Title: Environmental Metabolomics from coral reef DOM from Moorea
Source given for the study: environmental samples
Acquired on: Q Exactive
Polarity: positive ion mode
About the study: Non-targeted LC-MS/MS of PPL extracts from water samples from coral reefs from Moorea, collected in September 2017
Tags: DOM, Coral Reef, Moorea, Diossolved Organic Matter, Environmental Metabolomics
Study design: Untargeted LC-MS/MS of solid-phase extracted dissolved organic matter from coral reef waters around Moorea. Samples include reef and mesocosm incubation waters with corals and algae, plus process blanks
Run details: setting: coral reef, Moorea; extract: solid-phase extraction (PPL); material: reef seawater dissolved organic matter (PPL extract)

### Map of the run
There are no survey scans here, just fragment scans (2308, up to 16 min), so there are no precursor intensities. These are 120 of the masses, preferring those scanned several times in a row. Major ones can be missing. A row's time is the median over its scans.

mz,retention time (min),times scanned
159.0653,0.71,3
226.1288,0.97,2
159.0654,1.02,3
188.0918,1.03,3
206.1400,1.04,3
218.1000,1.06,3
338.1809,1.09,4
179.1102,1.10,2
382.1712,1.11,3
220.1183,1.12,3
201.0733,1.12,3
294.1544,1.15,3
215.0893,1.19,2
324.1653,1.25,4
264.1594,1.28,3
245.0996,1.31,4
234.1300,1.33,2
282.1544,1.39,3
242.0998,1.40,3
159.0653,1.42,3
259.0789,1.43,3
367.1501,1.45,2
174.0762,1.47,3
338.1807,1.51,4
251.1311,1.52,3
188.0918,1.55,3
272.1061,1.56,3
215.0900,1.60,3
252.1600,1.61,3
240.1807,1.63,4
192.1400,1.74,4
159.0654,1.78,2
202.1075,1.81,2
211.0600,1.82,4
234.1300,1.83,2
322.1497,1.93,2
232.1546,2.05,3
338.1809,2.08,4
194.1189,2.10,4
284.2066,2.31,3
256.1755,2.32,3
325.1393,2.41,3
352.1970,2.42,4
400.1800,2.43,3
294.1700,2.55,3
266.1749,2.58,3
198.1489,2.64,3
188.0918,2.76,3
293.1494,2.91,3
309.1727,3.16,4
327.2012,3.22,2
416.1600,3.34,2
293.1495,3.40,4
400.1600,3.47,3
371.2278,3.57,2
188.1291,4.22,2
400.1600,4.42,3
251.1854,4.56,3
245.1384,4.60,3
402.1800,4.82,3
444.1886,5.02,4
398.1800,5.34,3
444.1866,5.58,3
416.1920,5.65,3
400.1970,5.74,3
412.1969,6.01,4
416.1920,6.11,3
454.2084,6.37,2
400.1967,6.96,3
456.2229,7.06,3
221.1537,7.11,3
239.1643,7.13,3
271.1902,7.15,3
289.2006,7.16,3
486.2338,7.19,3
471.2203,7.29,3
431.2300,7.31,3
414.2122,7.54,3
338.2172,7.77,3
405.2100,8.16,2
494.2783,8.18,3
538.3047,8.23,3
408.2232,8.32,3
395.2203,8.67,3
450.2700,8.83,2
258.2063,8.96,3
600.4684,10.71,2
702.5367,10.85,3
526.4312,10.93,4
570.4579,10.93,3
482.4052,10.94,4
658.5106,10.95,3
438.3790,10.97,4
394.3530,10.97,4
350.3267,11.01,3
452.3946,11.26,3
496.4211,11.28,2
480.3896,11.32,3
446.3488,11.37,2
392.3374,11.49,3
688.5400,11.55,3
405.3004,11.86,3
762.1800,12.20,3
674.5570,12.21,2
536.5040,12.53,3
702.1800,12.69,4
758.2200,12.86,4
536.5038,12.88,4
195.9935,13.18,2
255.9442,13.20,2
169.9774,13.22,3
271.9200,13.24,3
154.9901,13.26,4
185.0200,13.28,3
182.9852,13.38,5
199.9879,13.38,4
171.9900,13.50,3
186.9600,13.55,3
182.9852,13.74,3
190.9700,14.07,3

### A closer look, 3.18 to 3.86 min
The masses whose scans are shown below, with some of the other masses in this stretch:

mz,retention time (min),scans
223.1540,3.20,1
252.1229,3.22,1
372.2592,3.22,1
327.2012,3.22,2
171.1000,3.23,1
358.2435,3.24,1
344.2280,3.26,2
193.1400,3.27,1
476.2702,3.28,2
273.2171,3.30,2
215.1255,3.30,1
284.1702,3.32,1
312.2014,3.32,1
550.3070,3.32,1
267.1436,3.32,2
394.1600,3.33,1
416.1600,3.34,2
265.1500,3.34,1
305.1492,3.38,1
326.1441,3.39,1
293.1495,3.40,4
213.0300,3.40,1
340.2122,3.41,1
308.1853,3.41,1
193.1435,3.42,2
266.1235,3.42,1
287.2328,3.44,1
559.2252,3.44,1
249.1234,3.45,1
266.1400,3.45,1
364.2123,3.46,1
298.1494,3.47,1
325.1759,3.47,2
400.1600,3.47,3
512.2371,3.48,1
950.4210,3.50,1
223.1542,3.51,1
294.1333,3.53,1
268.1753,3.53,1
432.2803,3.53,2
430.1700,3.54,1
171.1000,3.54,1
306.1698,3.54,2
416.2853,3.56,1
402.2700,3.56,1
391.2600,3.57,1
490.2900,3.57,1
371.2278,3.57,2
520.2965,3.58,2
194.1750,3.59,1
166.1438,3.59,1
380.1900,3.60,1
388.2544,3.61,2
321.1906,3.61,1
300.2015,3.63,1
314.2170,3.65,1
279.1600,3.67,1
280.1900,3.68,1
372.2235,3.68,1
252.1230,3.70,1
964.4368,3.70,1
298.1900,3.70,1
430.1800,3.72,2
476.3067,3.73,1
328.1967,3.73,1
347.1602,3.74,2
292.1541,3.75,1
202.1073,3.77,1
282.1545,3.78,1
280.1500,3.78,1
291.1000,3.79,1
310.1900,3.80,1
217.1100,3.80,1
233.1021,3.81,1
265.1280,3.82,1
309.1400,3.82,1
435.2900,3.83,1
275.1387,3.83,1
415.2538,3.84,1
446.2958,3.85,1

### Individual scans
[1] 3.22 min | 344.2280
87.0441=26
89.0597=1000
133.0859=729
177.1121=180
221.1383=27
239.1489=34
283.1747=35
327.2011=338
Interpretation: Best structure, with high confidence: heptaethylene glycol, OCCOCCOCCOCCOCCOCCOCCO (C14H30O8, [M+NH4]+). Confidence 0.96. Class: Organooxygen compounds.
Chance of each structure for C14H30O8 [M+NH4]+: heptaethylene glycol, OCCOCCOCCOCCOCCOCCOCCO: 0.96; something else: 0.04
Annotated peaks: 89.0597 C4H9O2+ (*CCOCCO); 133.0859 C6H13O3+ (*CCOCCOCCO); 177.1121 C8H17O4+ (*CCOCCOCCOCCO); 327.2011 C14H31O8+ (loss of NH3)

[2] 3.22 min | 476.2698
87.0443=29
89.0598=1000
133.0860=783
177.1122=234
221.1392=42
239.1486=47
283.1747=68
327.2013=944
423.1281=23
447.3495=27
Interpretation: Likely formula C19H38O12 ([M+NH4]+, ion C19H42NO12+). Confidence 0.79.
Chance of each structure for C19H38O12 [M+NH4]+: OCCOCCOCCOCCOCCOCCOCCOC1OCC(O)C(O)C1O (in silico): 0.14; OCCOCCOCCOCCOCCOCCOCCOC1OC(CO)C(O)C1O (in silico): 0.03; something else: 0.83
Annotated peaks: 89.0598 C4H9O2+; 133.0860 C6H13O3+; 177.1122 C8H17O4+; 221.1392 C10H21O5+; 239.1486 C10H23O6+; 283.1747 C12H27O7+; 327.2013 C14H31O8+

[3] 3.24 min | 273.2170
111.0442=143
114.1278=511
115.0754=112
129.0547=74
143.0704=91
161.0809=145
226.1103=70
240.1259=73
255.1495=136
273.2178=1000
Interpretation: Likely formula C14H28N2O3 ([M+H]+, ion C14H29N2O3+). Confidence 0.86.
Annotated peaks: 111.0442 C6H7O2+; 114.1278 C7H16N+; 115.0754 C6H11O2+; 129.0547 C6H9O3+; 143.0704 C7H11O3+; 273.2178 precursor

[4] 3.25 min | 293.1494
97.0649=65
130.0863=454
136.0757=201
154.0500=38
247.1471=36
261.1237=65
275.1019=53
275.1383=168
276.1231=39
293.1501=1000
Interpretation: Composition C15H21N2O4+; not identified further. Confidence 1.00.
Annotated peaks: 97.0649 C6H9O+; 130.0863 C6H12NO2+; 136.0757 C8H10NO+; 154.0500 C7H8NO3+; 261.1237 C14H17N2O3+ (loss of CH4O); 275.1383 C15H19N2O3+ (loss of H2O); 276.1231 C15H18NO4+ (loss of NH3); 293.1501 precursor

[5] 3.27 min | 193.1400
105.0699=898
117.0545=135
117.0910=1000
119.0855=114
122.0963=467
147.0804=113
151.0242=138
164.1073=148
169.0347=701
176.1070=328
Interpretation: Formula: undetermined. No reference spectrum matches.

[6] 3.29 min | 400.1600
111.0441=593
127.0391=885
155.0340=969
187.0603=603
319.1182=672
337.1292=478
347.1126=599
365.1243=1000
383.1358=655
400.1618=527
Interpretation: Likely formula C18H22O9 ([M+NH4]+, ion C18H26NO9+). Confidence 0.97.
Annotated peaks: 111.0441 C6H7O2+; 127.0391 C6H7O3+; 155.0340 C7H7O4+; 187.0603 C8H11O5+; 319.1182 C17H19O6+; 337.1292 C17H21O7+ (loss of CH5NO2); 347.1126 C18H19O7+ (loss of 2 H2O + NH3); 365.1243 C18H21O8+ (loss of H2O + NH3); 400.1618 precursor

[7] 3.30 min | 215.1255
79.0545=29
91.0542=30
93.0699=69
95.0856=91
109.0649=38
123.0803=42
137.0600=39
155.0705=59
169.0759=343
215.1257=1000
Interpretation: Composition C9H20NaO4+; not identified further. Another ion of the same compound would help confirm this.

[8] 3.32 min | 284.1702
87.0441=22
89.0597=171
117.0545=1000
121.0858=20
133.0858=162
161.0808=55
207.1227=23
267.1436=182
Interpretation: [M+NH4]+ of C11H22O7; best candidate, uncertain: COC(=O)COCCOCCOCCOCCO. Confidence 0.69.
Chance of each structure for C11H22O7 [M+NH4]+: COC(=O)COCCOCCOCCOCCO: 0.69; something else: 0.31
Annotated peaks: 89.0597 C4H9O2+; 117.0545 C5H9O3+; 133.0858 C6H13O3+; 267.1436 C11H23O7+ (loss of NH3)

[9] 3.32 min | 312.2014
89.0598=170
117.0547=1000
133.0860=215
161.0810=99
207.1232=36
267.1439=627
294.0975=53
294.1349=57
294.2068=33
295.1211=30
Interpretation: Likely formula C13H26O7 ([M+NH4]+, ion C13H30NO7+). Confidence 0.76.
Annotated peaks: 89.0598 C4H9O2+; 117.0547 C5H9O3+; 133.0860 C6H13O3+; 161.0810 C7H13O4+; 267.1439 C11H23O7+ (loss of C2H7N)

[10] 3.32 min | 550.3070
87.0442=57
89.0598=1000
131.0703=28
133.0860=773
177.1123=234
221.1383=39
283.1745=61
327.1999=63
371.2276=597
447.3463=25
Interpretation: Likely formula C22H44O14 ([M+NH4]+, ion C22H48NO14+). Confidence 0.99.
Chance of each structure for C22H44O14 [M+NH4]+: OCCOCCOCCOCCOCCOCCOCCOCCOC1OC(CO)C(O)C(O)C1O (in silico): 0.20; something else: 0.80
Annotated peaks: 87.0442 C4H7O2+; 89.0598 C4H9O2+; 133.0860 C6H13O3+; 177.1123 C8H17O4+; 283.1745 C12H27O7+; 371.2276 C16H35O9+

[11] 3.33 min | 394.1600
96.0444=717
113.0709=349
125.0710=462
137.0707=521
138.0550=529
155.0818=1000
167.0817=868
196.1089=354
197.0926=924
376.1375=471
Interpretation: Tentative composition C18H24N3O7+. Confidence 0.60.
Annotated peaks: 96.0444 C5H6NO+; 113.0709 C5H9N2O+; 125.0710 C6H9N2O+; 137.0707 C7H9N2O+; 138.0550 C7H8NO2+; 155.0818 C7H11N2O2+; 167.0817 C8H11N2O2+; 196.1089 C9H14N3O2+; 197.0926 C9H13N2O3+

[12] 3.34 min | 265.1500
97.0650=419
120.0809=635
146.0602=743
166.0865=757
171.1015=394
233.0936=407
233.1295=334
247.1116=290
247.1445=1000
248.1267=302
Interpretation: Small ions: 120.0809 C8H10N+. Often a marker: 120.0809 (phenylalanine immonium); isomers are possible. Formula: undetermined. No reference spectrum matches.

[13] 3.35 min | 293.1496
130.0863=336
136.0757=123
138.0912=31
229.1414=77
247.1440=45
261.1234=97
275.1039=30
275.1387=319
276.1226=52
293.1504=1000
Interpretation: Composition C15H21N2O4+; not identified further. Confidence 1.00.
Annotated peaks: 130.0863 C6H12NO2+; 136.0757 C8H10NO+; 138.0912 C8H12NO+; 247.1440 C14H19N2O2+ (loss of CH2O2); 261.1234 C14H17N2O3+ (loss of CH4O); 275.1387 C15H19N2O3+ (loss of H2O); 276.1226 C15H18NO4+ (loss of NH3); 293.1504 precursor

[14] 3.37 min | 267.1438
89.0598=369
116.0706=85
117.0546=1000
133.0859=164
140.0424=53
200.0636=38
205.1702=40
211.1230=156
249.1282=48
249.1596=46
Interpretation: Appears at about the same time as scan 8, and together they fit one molecule, C11H22O7, as [M+NH4]+ there and [M+H]+ here. So this ion is probably C11H23O7+.
Chance of each structure for C11H22O7 [M+H]+: COC(=O)COCCOCCOCCOCCO: 0.22; something else: 0.78
Annotated peaks: 89.0598 C4H9O2+; 117.0546 C5H9O3+; 133.0859 C6H13O3+

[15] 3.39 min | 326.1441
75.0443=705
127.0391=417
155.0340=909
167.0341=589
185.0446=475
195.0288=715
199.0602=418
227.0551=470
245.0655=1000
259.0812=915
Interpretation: Composition C12H24NO9+; not identified further. Confidence 0.97.
Annotated peaks: 75.0443 C3H7O2+; 127.0391 C6H7O3+; 155.0340 C7H7O4+; 167.0341 C8H7O4+; 195.0288 C9H7O5+; 199.0602 C9H11O5+; 227.0551 C10H11O6+; 245.0655 C10H13O7+; 259.0812 C11H15O7+

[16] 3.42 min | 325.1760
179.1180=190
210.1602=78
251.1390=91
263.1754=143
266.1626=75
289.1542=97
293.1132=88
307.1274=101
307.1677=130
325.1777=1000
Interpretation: Composition C16H25N2O5+; not identified further. Confidence 0.91.
Annotated peaks: 179.1180 C10H15N2O+; 251.1390 C13H19N2O3+ (loss of C3H6O2); 263.1754 C15H23N2O2+ (loss of CH2O3); 266.1626 C14H22N2O3+•; 289.1542 C16H21N2O3+ (loss of 2 H2O); 325.1777 precursor

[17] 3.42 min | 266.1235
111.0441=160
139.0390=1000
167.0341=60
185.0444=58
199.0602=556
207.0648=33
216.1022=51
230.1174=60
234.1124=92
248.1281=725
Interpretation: Likely formula C10H16O7 ([M+NH4]+, ion C10H20NO7+). Confidence 0.96.
Annotated peaks: 111.0441 C6H7O2+; 139.0390 C7H7O3+; 167.0341 C8H7O4+; 185.0444 C8H9O5+; 199.0602 C9H11O5+

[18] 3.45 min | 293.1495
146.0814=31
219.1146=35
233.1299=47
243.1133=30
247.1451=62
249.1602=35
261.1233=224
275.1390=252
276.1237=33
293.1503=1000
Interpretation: Composition C15H21N2O4+; not identified further. Confidence 1.00.
Annotated peaks: 146.0814 C6H12NO3+; 243.1133 C14H15N2O2+; 247.1451 C14H19N2O2+ (loss of CH2O2); 249.1602 C14H21N2O2+ (loss of CO2); 261.1233 C14H17N2O3+ (loss of CH4O); 275.1390 C15H19N2O3+ (loss of H2O); 276.1237 C15H18NO4+ (loss of NH3); 293.1503 precursor

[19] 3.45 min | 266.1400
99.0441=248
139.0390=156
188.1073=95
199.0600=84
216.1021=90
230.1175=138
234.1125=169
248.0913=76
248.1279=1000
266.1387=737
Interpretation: Composition C14H20NO4+; not identified further. Confidence 1.00.
Annotated peaks: 99.0441 C5H7O2+; 139.0390 C7H7O3+; 188.1073 C12H14NO+ (loss of C2H6O3); 216.1021 C13H14NO2+; 230.1175 C14H16NO2+ (loss of 2 H2O); 234.1125 C13H16NO3+ (loss of CH4O); 248.1279 C14H18NO3+ (loss of H2O); 266.1387 precursor

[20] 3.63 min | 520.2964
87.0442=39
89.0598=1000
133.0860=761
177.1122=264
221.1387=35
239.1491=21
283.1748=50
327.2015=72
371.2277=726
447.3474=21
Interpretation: Likely formula C21H42O13 ([M+NH4]+, ion C21H46NO13+). Confidence 0.93.
Chance of each structure for C21H42O13 [M+NH4]+: OCCOCCOCCOCCOCCOCCOCCOCCOC1OCC(O)C(O)C1O (in silico): 0.10; OCCOCCOCCOCCOCCOCCOCCOCCOC1OC(CO)C(O)C1O (in silico): 0.05; something else: 0.85
Annotated peaks: 89.0598 C4H9O2+; 133.0860 C6H13O3+; 177.1122 C8H17O4+; 283.1748 C12H27O7+; 327.2015 C14H31O8+; 371.2277 C16H35O9+

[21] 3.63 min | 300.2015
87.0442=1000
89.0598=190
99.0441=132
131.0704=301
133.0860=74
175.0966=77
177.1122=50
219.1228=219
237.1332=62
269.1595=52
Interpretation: Likely formula C12H26O7 ([M+NH4]+, ion C12H30NO7+). Confidence 0.97.
Chance of each structure for C12H26O7 [M+NH4]+: COC(COCCOCCOCCOCCO)OC: 0.27; something else: 0.73
Annotated peaks: 87.0442 C4H7O2+; 89.0598 C4H9O2+; 99.0441 C5H7O2+; 131.0704 C6H11O3+; 133.0860 C6H13O3+; 219.1228 C10H19O5+; 237.1332 C10H21O6+; 269.1595 C11H25O7+ (loss of CH5N)

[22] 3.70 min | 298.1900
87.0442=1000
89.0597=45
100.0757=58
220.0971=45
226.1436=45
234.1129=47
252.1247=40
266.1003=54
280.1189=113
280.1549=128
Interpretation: Small ions: 100.0757 C5H10NO+, 87.0442 C4H7O2+. Formula: undetermined. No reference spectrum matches.

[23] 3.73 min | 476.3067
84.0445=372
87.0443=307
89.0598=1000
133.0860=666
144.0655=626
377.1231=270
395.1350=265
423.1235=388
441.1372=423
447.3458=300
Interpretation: Tentative composition C20H46NO11+. Confidence 0.74. Class: Organooxygen compounds.
Annotated peaks: 87.0443 C4H7O2+; 89.0598 C4H9O2+; 133.0860 C6H13O3+

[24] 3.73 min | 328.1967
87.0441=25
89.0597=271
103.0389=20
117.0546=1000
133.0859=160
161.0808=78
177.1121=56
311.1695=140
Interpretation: [M+NH4]+ of C13H26O8, probably COC(=O)COCCOCCOCCOCCOCCO. Confidence 0.73.
Chance of each structure for C13H26O8 [M+NH4]+: COC(=O)COCCOCCOCCOCCOCCO: 0.73; something else: 0.27
Annotated peaks: 89.0597 C4H9O2+ (*CCOCCO); 117.0546 C5H9O3+; 133.0859 C6H13O3+ (*CCOCCOCCO); 161.0808 C7H13O4+; 177.1121 C8H17O4+ (*CCOCCOCCOCCO); 311.1695 C13H27O8+ (loss of NH3)

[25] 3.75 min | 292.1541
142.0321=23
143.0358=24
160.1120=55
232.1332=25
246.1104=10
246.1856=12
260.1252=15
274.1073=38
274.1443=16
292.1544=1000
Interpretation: Tentative composition C16H22NO4+. This scan alone may not settle the call. Confidence 0.78.
Annotated peaks: 143.0358 C9H5NO+•; 160.1120 C11H14N+; 232.1332 C14H18NO2+ (loss of C2H4O2); 274.1443 C16H20NO3+ (loss of H2O); 292.1544 precursor

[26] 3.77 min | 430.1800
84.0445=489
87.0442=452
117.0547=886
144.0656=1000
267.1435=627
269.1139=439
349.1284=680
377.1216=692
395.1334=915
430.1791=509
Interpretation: Small ions: 144.0656 C6H10NO3+, 117.0547 C5H9O3+, 87.0442 C4H7O2+, 84.0445 C4H6NO+. Often a marker: 84.0445 (glutamate or glutamine fragment); isomers are possible. Formula: undetermined. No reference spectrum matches.

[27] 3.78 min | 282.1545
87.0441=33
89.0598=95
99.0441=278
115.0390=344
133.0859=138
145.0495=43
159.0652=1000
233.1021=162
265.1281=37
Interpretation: Composition C11H24NO7+; not identified further.

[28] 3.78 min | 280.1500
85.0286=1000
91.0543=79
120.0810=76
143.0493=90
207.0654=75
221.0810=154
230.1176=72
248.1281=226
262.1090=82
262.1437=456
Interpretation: Small ions: 120.0810 C8H10N+, 85.0286 C4H5O2+. Formula: undetermined. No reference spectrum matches.

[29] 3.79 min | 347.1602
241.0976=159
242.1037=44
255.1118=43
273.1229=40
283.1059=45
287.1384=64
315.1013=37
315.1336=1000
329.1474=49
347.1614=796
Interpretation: [M+H]+ of C18H22N2O5; a weak lead is COc1cc(-c2nc3c(n2O)C(=O)CC(C)(C)C3)cc(OC)c1OC or something close to it. Confidence 0.50.
Annotated peaks: 241.0976 C14H13N2O2+; 287.1384 C16H19N2O3+ (loss of C2H4O2); 315.1336 C17H19N2O4+ (loss of CH4O); 347.1614 precursor

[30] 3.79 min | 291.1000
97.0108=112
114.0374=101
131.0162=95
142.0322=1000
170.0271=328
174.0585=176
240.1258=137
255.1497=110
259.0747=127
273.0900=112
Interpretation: Composition C11H19N2O5S+; not identified further. Confidence 0.98.
Annotated peaks: 97.0108 C5H5S+; 114.0374 C5H8NS+; 131.0162 C5H7O2S+; 142.0322 C6H8NOS+; 170.0271 C7H8NO2S+; 174.0585 C7H12NO2S+; 259.0747 C10H15N2O4S+ (loss of CH4O); 273.0900 C11H17N2O4S+ (loss of H2O)

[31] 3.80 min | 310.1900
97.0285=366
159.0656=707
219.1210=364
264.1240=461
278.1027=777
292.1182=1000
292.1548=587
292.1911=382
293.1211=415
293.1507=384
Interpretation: Small ions: 97.0285 C5H5O2+. Formula: undetermined. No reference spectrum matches.

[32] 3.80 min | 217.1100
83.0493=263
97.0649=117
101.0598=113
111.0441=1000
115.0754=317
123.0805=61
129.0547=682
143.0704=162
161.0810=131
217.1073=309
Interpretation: Likely formula C10H16O5 ([M+H]+, ion C10H17O5+). Confidence 0.72.
Annotated peaks: 83.0493 C5H7O+; 97.0649 C6H9O+; 101.0598 C5H9O2+; 111.0441 C6H7O2+; 115.0754 C6H11O2+; 123.0805 C8H11O+ (loss of C2H6O4); 129.0547 C6H9O3+ (loss of C4H8O2); 143.0704 C7H11O3+ (loss of C3H6O2); 161.0810 C7H13O4+ (loss of C3H4O); 217.1073 precursor

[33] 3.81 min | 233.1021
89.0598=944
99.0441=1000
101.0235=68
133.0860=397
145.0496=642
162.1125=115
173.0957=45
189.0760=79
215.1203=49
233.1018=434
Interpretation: Composition C10H17O6+; not identified further. Confidence 0.95.
Annotated peaks: 89.0598 C4H9O2+; 99.0441 C5H7O2+; 101.0235 C4H5O3+; 133.0860 C6H13O3+; 145.0496 C6H9O4+ (loss of C4H8O2); 189.0760 C8H13O5+ (loss of C2H4O); 233.1018 precursor

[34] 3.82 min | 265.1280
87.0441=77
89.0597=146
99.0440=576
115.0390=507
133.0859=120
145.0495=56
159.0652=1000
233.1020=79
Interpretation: [M+H]+ of C11H20O7; best candidate, uncertain: COC(=O)CCC(=O)OCCOCCOCCO. Confidence 0.55.
Chance of each structure for C11H20O7 [M+H]+: COC(=O)CCC(=O)OCCOCCOCCO: 0.55; 5-[2-[2-(2-hydroxyethoxy)ethoxy]ethoxy]-5-oxopentanoic acid, O=C(O)CCCC(=O)OCCOCCOCCO: 0.06; something else: 0.39
Annotated peaks: 87.0441 C4H7O2+; 89.0597 C4H9O2+; 99.0440 C5H7O2+; 115.0390 C5H7O3+; 133.0859 C6H13O3+; 145.0495 C6H9O4+; 159.0652 C7H11O4+; 233.1020 C10H17O6+ (loss of CH4O)

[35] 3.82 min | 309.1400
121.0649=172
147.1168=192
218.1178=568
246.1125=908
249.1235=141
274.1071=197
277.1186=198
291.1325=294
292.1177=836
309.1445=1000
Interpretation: Probably not a sample metabolite as such: calcium adduct ion, CaC10H27N3O3S+. Confidence 0.59.

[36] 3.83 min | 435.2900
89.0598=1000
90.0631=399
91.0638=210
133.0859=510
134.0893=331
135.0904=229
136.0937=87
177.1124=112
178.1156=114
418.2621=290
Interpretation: Small ions: 133.0859 C6H13O3+, 89.0598 C4H9O2+. Often a marker: 133.0859 (polyethylene glycol unit), 89.0598 (polyethylene glycol unit); isomers are possible. Formula: undetermined. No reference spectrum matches.

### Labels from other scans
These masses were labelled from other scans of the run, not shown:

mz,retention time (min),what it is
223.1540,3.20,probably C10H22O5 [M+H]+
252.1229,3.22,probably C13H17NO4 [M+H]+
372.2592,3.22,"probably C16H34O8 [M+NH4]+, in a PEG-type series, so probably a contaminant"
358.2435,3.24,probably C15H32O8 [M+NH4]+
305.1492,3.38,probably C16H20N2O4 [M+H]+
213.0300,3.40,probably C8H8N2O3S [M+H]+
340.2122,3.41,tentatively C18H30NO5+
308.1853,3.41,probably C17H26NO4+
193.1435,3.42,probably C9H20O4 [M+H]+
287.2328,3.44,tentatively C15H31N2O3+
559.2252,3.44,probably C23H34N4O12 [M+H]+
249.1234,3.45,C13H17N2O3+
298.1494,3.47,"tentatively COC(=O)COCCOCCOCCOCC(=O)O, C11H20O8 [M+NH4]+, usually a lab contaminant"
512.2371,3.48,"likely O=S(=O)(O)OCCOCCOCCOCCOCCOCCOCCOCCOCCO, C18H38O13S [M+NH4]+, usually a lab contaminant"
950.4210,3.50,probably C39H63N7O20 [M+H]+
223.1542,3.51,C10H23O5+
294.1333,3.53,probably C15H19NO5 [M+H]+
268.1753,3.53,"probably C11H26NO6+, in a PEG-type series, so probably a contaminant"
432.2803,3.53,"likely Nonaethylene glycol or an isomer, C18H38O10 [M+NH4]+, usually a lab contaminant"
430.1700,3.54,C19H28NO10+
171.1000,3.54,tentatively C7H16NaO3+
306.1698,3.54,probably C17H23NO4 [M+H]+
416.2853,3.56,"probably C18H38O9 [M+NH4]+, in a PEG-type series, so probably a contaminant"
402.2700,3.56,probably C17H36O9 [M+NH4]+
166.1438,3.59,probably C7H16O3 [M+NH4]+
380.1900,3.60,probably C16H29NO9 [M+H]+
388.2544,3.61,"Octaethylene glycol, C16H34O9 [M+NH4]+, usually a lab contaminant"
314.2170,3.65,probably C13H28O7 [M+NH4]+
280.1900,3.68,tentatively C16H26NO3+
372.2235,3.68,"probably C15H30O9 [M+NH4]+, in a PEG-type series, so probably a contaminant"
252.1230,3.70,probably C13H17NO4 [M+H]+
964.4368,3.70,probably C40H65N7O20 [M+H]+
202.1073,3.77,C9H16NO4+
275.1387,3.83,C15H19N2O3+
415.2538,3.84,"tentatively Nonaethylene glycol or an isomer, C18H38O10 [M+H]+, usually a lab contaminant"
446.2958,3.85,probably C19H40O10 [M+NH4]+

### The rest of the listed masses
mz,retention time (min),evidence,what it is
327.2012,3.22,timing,"probably [M+H]+ of the molecule that gives 344.2280 (heptaethylene glycol), usually a lab contaminant"
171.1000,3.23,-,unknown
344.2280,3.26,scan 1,"heptaethylene glycol, C14H30O8 [M+NH4]+, usually a lab contaminant"
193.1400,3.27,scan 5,unknown
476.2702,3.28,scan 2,probably C19H38O12 [M+NH4]+
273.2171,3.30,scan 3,probably C14H28N2O3 [M+H]+
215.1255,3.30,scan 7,probably C9H20NaO4+
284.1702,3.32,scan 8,"tentatively COC(=O)COCCOCCOCCOCCO, C11H22O7 [M+NH4]+, usually a lab contaminant"
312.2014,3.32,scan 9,"probably C13H26O7 [M+NH4]+, in a PEG-type series, so probably a contaminant"
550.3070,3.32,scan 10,probably C22H44O14 [M+NH4]+
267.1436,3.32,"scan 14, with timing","probably [M+H]+ of the molecule that gives 284.1702 (tentatively COC(=O)COCCOCCOCCOCCO), usually a lab contaminant"
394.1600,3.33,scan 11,tentatively C18H24N3O7+
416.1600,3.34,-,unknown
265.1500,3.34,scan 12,unknown
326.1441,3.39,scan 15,C12H24NO9+
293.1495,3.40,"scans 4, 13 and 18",C15H21N2O4+
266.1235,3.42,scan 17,probably C10H16O7 [M+NH4]+
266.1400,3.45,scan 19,C14H20NO4+
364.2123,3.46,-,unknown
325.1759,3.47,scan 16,C16H25N2O5+
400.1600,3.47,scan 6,probably C18H22O9 [M+NH4]+
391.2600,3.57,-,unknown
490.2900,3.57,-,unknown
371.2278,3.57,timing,"probably [M+H]+ of the molecule that gives 388.2544 (Octaethylene glycol), usually a lab contaminant"
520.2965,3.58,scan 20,probably C21H42O13 [M+NH4]+
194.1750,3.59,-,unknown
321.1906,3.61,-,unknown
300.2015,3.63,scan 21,"probably C12H26O7 [M+NH4]+, in a PEG-type series, so probably a contaminant"
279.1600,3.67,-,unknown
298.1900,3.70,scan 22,unknown
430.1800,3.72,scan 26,unknown
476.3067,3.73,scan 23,"tentatively C20H46NO11+, in a PEG-type series, so probably a contaminant"
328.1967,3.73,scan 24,"likely COC(=O)COCCOCCOCCOCCOCCO, C13H26O8 [M+NH4]+, usually a lab contaminant"
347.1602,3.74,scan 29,"tentatively COc1cc(-c2nc3c(n2O)C(=O)CC(C)(C)C3)cc(OC)c1OC or an isomer, C18H22N2O5 [M+H]+"
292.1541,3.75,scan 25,tentatively C16H22NO4+
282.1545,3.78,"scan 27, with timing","probably [M+NH4]+ of the molecule that gives 265.1280 (tentatively COC(=O)CCC(=O)OCCOCCOCCO), usually a lab contaminant"
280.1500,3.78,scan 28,unknown
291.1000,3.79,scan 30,C11H19N2O5S+
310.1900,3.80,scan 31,unknown
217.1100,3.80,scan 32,probably C10H16O5 [M+H]+
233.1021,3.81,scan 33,C10H17O6+
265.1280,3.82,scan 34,"tentatively COC(=O)CCC(=O)OCCOCCOCCO, C11H20O7 [M+H]+, usually a lab contaminant"
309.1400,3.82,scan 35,probably a calcium adduct ion
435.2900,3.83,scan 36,unknown

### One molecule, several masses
- At 3.26 min, 2 masses probably come from one molecule, heptaethylene glycol (C14H30O8), usually a lab contaminant: 344.2280 [M+NH4]+ and 327.2012 [M+H]+.
- At 3.32 min, 2 masses probably come from one molecule, tentatively COC(=O)COCCOCCOCCOCCO (C11H22O7), usually a lab contaminant: 284.1702 [M+NH4]+ and 267.1436 [M+H]+.
- At 3.61 min, 2 masses probably come from one molecule, Octaethylene glycol (C16H34O9), usually a lab contaminant: 388.2544 [M+NH4]+ and 371.2278 [M+H]+.
- At 3.82 min, 2 masses probably come from one molecule, tentatively COC(=O)CCC(=O)OCCOCCOCCO (C11H20O7), usually a lab contaminant: 265.1280 [M+H]+ and 282.1545 [M+NH4]+.